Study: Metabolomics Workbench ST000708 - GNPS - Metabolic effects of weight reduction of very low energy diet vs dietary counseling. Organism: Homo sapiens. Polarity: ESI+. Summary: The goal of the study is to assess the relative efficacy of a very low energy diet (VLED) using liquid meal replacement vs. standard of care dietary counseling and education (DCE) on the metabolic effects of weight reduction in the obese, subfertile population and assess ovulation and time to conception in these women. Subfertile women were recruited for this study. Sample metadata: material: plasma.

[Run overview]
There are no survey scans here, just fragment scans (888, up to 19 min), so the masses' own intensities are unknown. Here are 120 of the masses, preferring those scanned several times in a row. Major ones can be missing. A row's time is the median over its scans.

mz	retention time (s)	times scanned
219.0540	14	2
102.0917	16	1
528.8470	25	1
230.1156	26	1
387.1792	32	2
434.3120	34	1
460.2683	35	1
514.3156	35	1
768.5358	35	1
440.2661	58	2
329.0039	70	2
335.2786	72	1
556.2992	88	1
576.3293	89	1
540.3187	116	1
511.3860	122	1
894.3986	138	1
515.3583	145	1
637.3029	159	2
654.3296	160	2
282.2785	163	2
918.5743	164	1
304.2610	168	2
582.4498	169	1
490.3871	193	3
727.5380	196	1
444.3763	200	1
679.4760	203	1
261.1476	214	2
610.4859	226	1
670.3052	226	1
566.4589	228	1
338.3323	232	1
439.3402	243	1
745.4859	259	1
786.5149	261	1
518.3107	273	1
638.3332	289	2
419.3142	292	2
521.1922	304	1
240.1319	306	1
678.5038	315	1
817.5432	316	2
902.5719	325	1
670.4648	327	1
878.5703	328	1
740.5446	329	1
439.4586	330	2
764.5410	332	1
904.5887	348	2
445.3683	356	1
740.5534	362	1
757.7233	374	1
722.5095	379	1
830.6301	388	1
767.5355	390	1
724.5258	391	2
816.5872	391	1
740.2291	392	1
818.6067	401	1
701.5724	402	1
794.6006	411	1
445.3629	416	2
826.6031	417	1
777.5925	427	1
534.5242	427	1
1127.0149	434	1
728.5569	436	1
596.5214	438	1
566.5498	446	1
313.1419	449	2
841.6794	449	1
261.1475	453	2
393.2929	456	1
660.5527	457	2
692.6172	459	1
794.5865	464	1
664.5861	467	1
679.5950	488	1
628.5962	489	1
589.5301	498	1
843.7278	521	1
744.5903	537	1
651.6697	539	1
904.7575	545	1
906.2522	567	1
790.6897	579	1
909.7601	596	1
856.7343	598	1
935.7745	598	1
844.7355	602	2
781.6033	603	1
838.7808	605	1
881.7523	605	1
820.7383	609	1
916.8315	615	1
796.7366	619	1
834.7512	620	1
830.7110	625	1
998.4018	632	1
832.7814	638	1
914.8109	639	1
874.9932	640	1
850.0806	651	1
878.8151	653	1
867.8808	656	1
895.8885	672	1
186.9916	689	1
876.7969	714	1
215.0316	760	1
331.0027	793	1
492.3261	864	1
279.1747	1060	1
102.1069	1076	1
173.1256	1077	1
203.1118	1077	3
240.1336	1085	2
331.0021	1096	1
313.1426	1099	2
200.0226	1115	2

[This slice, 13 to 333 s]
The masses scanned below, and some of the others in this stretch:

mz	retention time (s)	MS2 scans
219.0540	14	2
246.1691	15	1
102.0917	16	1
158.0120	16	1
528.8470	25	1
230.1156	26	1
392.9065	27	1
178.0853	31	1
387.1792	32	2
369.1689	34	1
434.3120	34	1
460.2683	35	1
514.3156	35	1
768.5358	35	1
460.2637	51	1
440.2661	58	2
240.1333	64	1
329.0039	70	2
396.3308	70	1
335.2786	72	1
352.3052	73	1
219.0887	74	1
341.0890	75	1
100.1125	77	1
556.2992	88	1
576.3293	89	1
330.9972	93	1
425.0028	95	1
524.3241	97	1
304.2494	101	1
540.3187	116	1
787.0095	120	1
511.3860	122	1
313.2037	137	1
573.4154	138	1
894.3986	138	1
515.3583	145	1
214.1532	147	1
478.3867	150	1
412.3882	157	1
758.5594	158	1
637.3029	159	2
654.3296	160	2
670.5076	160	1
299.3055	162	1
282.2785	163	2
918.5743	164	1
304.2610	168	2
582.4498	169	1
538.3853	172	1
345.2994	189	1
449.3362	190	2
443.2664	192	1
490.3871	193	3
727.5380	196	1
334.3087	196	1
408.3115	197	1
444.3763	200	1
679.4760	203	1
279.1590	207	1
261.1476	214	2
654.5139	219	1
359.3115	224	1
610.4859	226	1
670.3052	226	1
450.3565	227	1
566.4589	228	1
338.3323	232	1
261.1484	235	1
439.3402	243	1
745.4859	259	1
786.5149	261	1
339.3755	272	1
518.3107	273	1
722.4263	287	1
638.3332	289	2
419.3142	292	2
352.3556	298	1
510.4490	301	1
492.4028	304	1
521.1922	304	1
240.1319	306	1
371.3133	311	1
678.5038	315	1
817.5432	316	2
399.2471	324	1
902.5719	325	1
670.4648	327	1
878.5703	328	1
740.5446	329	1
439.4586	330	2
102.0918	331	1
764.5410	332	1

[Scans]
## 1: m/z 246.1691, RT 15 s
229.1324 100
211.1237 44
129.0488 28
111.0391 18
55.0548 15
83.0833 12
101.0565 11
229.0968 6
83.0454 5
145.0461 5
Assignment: Best ion formula, uncertain: C12H24NO4+. This scan alone may not settle the call.

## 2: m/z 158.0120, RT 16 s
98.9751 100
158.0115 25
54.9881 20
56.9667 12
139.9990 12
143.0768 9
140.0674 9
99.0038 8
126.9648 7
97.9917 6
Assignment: Reads as inorganic or metal-containing ion. (p = 0.80)

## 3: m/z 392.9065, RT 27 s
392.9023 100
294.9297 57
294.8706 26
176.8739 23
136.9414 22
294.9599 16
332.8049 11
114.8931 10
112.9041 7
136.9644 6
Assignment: Reads as inorganic or metal-containing ion. (p = 0.80)

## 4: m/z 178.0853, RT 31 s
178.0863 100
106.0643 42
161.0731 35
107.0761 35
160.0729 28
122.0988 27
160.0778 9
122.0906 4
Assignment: Ion C10H12NO2+, likely [M+H]+ of C10H11NO2; structure open.

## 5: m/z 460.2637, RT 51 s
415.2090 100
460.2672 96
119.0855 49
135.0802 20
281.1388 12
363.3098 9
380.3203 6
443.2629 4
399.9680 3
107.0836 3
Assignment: Fragments with one fitting formula: 119.0855 C9H11+. Tentative formulas, best first: C21H38N3O8+, score 0.15.

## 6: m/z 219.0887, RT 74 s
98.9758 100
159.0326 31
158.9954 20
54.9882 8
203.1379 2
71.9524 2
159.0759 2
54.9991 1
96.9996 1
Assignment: Reads as metal adduct ion. (p = 0.71)

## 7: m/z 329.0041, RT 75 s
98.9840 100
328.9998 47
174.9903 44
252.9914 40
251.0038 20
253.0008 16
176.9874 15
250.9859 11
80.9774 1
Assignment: Best ion formula, uncertain: C10H14KN2O4S2+. This scan alone may not settle the call. (p = 0.62).
Peak formulas, by exact mass: 98.9840 C2H4KO2+; 174.9903 C6H4KN2O2+ (C4H10O2S2 lost); 176.9874 C6H6KN2S+ (C4H8O4S lost); 252.9914 C9H10KO4S+ (CH4N2S lost); 328.9998 precursor

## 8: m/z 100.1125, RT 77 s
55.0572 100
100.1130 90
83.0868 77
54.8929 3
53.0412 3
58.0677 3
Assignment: The ion is C6H14N+.

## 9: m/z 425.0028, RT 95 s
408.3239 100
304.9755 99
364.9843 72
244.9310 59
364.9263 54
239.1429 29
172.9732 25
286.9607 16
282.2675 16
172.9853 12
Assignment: Reads as inorganic or metal-containing ion. (p = 0.65)

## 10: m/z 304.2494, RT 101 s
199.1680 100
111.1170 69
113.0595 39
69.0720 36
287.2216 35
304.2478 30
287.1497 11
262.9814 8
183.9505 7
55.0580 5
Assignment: Likely 2,2,4-Trimethyl-1,3-pentadienol diisobutyrate, CC(C)C(=O)OCC(C)(C)C(OC(=O)C(C)C)C(C)C (C16H30O4, [M+NH4]+). (p = 0.86).
Peak formulas, by exact mass: 111.1170 C8H15+ (C8H19NO4 lost); 113.0595 C6H9O2+; 199.1680 C12H23O2+ (C4H11NO2 lost); 287.2216 C16H31O4+ (NH3 lost); 304.2478 precursor
Structure candidates for C16H30O4 [M+NH4]+, most likely first: 0.86 2,2,4-Trimethyl-1,3-pentadienol diisobutyrate, CC(C)C(=O)OCC(C)(C)C(OC(=O)C(C)C)C(C)C; 0.14 other

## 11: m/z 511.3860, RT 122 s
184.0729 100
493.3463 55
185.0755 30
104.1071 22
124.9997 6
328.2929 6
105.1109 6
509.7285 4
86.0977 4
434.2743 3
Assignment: Ion C25H56N2O6P+, likely [M+NH4]+ of C25H52NO6P; structure open. (p = 0.75). Class: Glycerophospholipids.
Peak formulas, by exact mass: 104.1071 C5H14NO+; 124.9997 C2H6O4P+; 184.0729 C5H15NO4P+

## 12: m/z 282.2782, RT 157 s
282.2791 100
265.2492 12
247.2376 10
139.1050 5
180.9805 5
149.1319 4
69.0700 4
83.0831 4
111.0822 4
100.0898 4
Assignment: The ion is C18H36NO+.

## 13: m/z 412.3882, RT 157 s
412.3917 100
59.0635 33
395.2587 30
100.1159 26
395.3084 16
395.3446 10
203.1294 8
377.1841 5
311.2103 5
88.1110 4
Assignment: Fragments with one fitting formula: 88.1110 C5H14N+.

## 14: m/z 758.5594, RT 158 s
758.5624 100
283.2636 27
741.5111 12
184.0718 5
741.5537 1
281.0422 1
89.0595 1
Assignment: Likely CCCCCCCCCCCCCCCC(=O)OCCOCCOCCOCCOCCOCCOCCOCCOCCOCCOCCO or a close isomer (C38H76O13, [M+NH4]+). (p = 0.71).
Peak formulas, by exact mass: 283.2636 C18H35O2+; 758.5624 precursor

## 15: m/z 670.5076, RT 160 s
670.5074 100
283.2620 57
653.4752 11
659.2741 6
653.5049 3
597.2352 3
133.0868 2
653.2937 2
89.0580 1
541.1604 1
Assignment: Best ion formula, uncertain: C34H72NO11+. This spectrum alone may not be enough to confirm it. (p = 0.55).
Peak formulas, by exact mass: 283.2620 C18H35O2+; 670.5074 precursor
Structure candidates for C34H68O11 [M+NH4]+, most likely first: 0.12 C=COCCOCCOCCOCCOCCOCCOCCOCCOCCOCCOCCCCCCCCCCCC; 0.88 other

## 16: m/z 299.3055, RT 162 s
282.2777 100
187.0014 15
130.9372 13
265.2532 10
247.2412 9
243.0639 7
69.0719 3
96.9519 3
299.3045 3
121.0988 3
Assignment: Best ion formula, uncertain: C18H39N2O+. (p = 0.70).
Peak formulas, by exact mass: 282.2777 C18H36NO+ (NH3 lost); 299.3045 precursor
Structure candidates for C18H38N2O [M+H]+, most likely first: 0.25 N-(2-aminoethyl)hexadecanamide, CCCCCCCCCCCCCCCC(=O)NCCN; 0.07 CCCCCCCCCCCCCCC(=O)NCCCN (in silico); 0.68 other

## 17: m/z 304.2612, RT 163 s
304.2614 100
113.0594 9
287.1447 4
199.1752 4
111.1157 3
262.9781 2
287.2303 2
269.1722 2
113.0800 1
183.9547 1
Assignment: The ion is C18H35NNaO+. This ion alone may not settle the call.

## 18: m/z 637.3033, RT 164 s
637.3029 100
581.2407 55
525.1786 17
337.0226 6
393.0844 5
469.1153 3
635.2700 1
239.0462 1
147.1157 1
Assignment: Best ion formula, uncertain: C33H51O8P2+. This ion alone may not settle the call. (p = 0.76).
Peak formulas, by exact mass: 337.0226 C11H15O8P2+; 393.0844 C15H23O8P2+; 469.1153 C21H27O8P2+ (C12H24 lost); 525.1786 C25H35O8P2+ (C8H16 lost); 581.2407 C29H43O8P2+ (C4H8 lost); 637.3029 precursor

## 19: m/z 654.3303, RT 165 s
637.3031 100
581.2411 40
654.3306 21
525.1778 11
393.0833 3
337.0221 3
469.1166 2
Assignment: [M+NH4]+ of C33H50O8P2; best candidate, uncertain: CC(C)(C)c1ccc(OP2(=O)OCC3(CO2)COP(=O)(Oc2ccc(C(C)(C)C)cc2C(C)(C)C)OC3)c(C(C)(C)C)c1. (p = 0.63).
Peak formulas, by exact mass: 525.1778 C25H35O8P2+ (C8H19N lost); 581.2411 C29H43O8P2+ (C4H11N lost); 637.3031 C33H51O8P2+ (NH3 lost); 654.3306 precursor
Structure candidates for C33H50O8P2 [M+NH4]+, most likely first: 0.63 CC(C)(C)c1ccc(OP2(=O)OCC3(CO2)COP(=O)(Oc2ccc(C(C)(C)C)cc2C(C)(C)C)OC3)c(C(C)(C)C)c1; 0.37 other

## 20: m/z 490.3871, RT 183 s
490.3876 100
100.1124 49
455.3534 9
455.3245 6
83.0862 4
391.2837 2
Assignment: Best ion formula, uncertain: C30H52NO4+. (p = 0.74).
Peak formulas, by exact mass: 83.0862 C6H11+; 100.1124 C6H14N+; 455.3534 C30H47O3+ (H2O + NH3 lost); 490.3876 precursor

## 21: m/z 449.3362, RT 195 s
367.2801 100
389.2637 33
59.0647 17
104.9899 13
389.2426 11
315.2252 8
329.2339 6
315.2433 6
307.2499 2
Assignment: The ion is C26H45N2O4+. This ion alone may not settle the call. Much of the strong signal is not assigned to this ion.

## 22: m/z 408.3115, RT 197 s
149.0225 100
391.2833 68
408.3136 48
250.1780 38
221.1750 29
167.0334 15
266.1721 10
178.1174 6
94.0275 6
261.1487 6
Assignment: Ion C24H42NO4+, likely [M+NH4]+ of C24H38O4; structure open. (p = 0.86).
Peak formulas, by exact mass: 149.0225 C8H5O3+; 167.0334 C8H7O4+; 221.1750 C11H25O4+ (C13H17N lost); 391.2833 C24H39O4+ (NH3 lost); 408.3136 precursor

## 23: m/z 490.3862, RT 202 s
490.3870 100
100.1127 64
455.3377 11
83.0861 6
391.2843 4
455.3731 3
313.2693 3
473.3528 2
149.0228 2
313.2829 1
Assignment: Ion C30H52NO4+, likely [M+H]+ of C30H51NO4; structure open. (p = 0.74).
Peak formulas, by exact mass: 83.0861 C6H11+; 100.1127 C6H14N+; 391.2843 C24H39O4+ (C6H13N lost); 490.3870 precursor

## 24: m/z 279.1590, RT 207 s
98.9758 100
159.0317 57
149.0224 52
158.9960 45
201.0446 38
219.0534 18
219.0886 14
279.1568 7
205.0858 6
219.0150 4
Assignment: Reads as calcium adduct ion (CaC10H27N2O4+). (p = 0.73)

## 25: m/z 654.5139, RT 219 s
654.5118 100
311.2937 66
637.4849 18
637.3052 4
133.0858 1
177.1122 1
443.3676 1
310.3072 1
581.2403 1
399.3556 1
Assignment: Tentatively CCCCCCCCCCCCCCCCCC(=O)OCCOCCOCCOCCOCCOCCOCCOCCO or a related isomer (C34H68O10, [M+NH4]+). (p = 0.70).
Peak formulas, by exact mass: 311.2937 C20H39O2+; 637.4849 C34H69O10+ (NH3 lost); 654.5118 precursor

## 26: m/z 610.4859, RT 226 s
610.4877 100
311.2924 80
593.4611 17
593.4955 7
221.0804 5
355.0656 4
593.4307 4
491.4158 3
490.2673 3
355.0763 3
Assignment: Ion C32H68NO9+, likely [M+NH4]+ of C32H64O9; structure open. This scan alone may not settle the call. (p = 0.86).
Peak formulas, by exact mass: 221.0804 C12H13O4+; 311.2924 C20H39O2+; 593.4611 C32H65O9+ (NH3 lost); 610.4877 precursor
Structure candidates for C32H64O9 [M+NH4]+, most likely first: 0.46 CCCCCCCCCCCCCCCCCC(=O)OCCOCCOCCOCCOCCOCCOCCO; 0.54 other

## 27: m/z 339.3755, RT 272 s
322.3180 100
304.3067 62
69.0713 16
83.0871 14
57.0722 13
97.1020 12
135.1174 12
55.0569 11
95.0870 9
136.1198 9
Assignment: Fragments with one fitting formula: 135.1174 C10H15+.

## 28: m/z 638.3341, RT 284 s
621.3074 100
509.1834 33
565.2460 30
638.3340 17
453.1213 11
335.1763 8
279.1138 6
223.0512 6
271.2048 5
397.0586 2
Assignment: Best ion formula, uncertain: C33H54NO7P2+. (p = 0.59).
Peak formulas, by exact mass: 223.0512 C11H12O3P+; 271.2048 C19H27O+; 279.1138 C15H20O3P+; 335.1763 C19H28O3P+; 453.1213 C21H27O7P2+ (C12H27N lost); 509.1834 C25H35O7P2+ (C8H19N lost); 565.2460 C29H43O7P2+ (C4H11N lost); 621.3074 C33H51O7P2+ (NH3 lost); 638.3340 precursor
Structure candidates for C33H50O7P2 [M+NH4]+, most likely first: 0.39 CC(C)(C)c1ccc(OP2OCC3(CO2)COP(=O)(Oc2ccc(C(C)(C)C)cc2C(C)(C)C)OC3)c(C(C)(C)C)c1; 0.61 other

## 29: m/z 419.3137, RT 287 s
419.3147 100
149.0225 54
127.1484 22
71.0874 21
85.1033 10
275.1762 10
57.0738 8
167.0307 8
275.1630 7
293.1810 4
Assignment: Best ion formula, uncertain: C26H43O4+. This spectrum alone may not be enough to confirm it. (p = 0.61).
Peak formulas, by exact mass: 127.1484 C9H19+; 149.0225 C8H5O3+; 275.1630 C17H23O3+ (C9H20O lost); 419.3147 precursor

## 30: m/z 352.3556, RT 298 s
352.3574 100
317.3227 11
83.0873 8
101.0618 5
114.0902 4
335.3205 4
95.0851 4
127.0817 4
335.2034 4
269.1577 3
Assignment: Fragments with one fitting formula: 95.0851 C7H11+.

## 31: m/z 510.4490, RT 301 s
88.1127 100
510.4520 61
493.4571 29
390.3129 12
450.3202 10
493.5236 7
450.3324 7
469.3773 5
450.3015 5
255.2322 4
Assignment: Fragments with one fitting formula: 88.1127 C5H14N+. Tentative formulas, best first: C31H60NO4+, score 0.31.

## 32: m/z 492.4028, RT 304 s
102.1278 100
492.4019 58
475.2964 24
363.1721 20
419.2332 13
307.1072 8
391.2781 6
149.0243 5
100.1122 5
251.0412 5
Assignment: Best ion formula, uncertain: C30H54NO4+. This spectrum alone may not be enough to confirm it. (p = 0.65)

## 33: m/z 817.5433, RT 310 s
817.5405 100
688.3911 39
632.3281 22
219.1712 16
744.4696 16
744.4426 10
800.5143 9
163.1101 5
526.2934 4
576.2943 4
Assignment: Best ion formula, uncertain: C48H73N4O7+. This scan alone may not settle the call. (p = 0.68).
Peak formulas, by exact mass: 163.1101 C9H13N3+•; 526.2934 C34H40NO4+; 576.2943 C34H42NO7+; 688.3911 C40H54N3O7+ (C8H19N lost); 744.4696 C45H64N2O7+•; 817.5405 precursor

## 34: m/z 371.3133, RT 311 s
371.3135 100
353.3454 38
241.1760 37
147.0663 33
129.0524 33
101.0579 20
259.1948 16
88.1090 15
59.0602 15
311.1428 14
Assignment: The ion is C22H43O4+. This scan alone may not settle the call.

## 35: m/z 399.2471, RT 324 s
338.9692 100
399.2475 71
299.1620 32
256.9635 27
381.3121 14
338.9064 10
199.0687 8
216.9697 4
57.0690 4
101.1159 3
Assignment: Best ion formula, uncertain: C18H40O7P+. This scan alone may not settle the call.

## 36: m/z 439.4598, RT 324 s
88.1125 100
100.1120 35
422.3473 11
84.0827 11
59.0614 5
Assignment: Best ion formula, uncertain: C28H59N2O+. (p = 0.72).
Peak formulas, by exact mass: 88.1125 C5H14N+; 100.1120 C6H14N+

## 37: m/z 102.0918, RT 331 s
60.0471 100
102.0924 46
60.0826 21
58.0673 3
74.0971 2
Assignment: Best ion formula, uncertain: C5H12NO+. Much of the strong signal is not assigned to this ion.

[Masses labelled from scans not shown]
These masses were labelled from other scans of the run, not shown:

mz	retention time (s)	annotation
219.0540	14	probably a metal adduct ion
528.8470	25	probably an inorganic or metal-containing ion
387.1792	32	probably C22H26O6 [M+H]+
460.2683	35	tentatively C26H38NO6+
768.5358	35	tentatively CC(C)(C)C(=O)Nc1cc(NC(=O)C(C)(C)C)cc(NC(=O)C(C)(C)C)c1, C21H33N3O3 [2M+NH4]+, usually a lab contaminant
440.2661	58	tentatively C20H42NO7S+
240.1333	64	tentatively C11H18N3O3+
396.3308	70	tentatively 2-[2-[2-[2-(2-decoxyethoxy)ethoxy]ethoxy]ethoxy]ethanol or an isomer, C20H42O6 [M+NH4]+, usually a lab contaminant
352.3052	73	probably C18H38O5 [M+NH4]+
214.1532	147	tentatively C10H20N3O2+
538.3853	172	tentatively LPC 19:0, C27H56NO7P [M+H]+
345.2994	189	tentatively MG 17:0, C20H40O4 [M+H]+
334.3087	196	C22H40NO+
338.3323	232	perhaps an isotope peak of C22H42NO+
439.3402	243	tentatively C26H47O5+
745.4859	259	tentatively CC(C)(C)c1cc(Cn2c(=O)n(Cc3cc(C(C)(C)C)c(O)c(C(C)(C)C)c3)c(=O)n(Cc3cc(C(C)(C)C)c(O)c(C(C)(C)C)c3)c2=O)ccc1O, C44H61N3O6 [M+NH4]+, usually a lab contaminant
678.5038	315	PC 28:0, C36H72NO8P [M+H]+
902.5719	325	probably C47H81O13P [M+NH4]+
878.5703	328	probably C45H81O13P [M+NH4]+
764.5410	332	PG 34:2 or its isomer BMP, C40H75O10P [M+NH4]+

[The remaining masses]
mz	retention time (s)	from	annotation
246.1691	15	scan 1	tentatively C12H24NO4+
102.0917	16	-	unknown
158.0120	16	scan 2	probably an inorganic or metal-containing ion
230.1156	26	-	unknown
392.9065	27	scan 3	probably an inorganic or metal-containing ion
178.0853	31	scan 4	probably C10H11NO2 [M+H]+
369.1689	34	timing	probably [M+H-H2O]+ of the molecule that gives 387.1792 (C22H26O6)
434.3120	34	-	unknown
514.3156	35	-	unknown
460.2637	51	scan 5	unknown
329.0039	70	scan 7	tentatively C10H14KN2O4S2+
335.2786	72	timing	probably [M+H]+ of the molecule that gives 352.3052 (C18H38O5)
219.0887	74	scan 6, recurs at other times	probably a metal adduct ion (perhaps background, or a peak's tail)
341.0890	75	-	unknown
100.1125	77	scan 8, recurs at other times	probably C6H14N+ (perhaps background, or a peak's tail)
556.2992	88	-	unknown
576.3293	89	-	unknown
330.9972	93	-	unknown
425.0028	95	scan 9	probably an inorganic or metal-containing ion
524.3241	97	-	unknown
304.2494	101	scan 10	likely 2,2,4-Trimethyl-1,3-pentadienol diisobutyrate, C16H30O4 [M+NH4]+, usually a lab contaminant
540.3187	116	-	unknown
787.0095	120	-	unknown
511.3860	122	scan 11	probably C25H52NO6P [M+NH4]+
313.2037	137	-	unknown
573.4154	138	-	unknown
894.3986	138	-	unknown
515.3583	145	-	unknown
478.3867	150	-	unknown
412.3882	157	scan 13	unknown
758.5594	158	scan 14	likely CCCCCCCCCCCCCCCC(=O)OCCOCCOCCOCCOCCOCCOCCOCCOCCOCCOCCO or an isomer, C38H76O13 [M+NH4]+, usually a lab contaminant
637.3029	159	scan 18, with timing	probably [M+H]+ of the molecule that gives 654.3296 (C33H50O8P2), usually a lab contaminant
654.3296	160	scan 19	tentatively CC(C)(C)c1ccc(OP2(=O)OCC3(CO2)COP(=O)(Oc2ccc(C(C)(C)C)cc2C(C)(C)C)OC3)c(C(C)(C)C)c1, C33H50O8P2 [M+NH4]+, usually a lab contaminant
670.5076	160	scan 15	tentatively C34H72NO11+
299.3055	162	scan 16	tentatively C18H39N2O+
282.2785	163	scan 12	probably C18H36NO+
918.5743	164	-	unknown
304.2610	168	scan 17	probably C18H35NNaO+
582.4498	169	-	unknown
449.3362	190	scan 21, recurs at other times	probably C26H45N2O4+ (the spectrum may be mixed) (perhaps background, or a peak's tail)
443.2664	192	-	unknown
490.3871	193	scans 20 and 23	probably C30H51NO4 [M+H]+
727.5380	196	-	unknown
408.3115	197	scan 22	probably C24H38O4 [M+NH4]+
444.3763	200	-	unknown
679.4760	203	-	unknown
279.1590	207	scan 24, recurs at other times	probably a calcium adduct ion (perhaps background, or a peak's tail)
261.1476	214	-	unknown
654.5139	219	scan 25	tentatively CCCCCCCCCCCCCCCCCC(=O)OCCOCCOCCOCCOCCOCCOCCOCCO or an isomer, C34H68O10 [M+NH4]+, usually a lab contaminant
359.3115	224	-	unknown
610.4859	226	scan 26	probably C32H64O9 [M+NH4]+
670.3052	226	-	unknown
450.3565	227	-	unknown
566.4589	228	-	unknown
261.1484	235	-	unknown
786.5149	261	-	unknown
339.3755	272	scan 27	unknown
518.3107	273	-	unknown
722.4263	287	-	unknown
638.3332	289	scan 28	tentatively C33H54NO7P2+
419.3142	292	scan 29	tentatively C26H43O4+
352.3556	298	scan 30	unknown
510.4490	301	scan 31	unknown
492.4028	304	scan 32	tentatively C30H54NO4+
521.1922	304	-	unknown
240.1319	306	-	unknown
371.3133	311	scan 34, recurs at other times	probably C22H43O4+ (perhaps background, or a peak's tail)
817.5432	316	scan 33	tentatively C48H73N4O7+
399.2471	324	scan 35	tentatively C18H40O7P+
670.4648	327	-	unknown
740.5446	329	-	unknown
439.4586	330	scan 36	tentatively C28H59N2O+
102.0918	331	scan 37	tentatively C5H12NO+ (the spectrum may be mixed)

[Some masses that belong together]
- At 32 s, 2 masses probably come from one molecule, C22H26O6: 387.1792 [M+H]+ and 369.1689 [M+H-H2O]+.
- At 73 s, 2 masses probably come from one molecule, C18H38O5: 352.3052 [M+NH4]+ and 335.2786 [M+H]+.
- At 160 s, 2 masses probably come from one molecule, tentatively CC(C)(C)c1ccc(OP2(=O)OCC3(CO2)COP(=O)(Oc2ccc(C(C)(C)C)cc2C(C)(C)C)OC3)c(C(C)(C)C)c1 (C33H50O8P2), usually a lab contaminant: 654.3296 [M+NH4]+ and 637.3029 [M+H]+.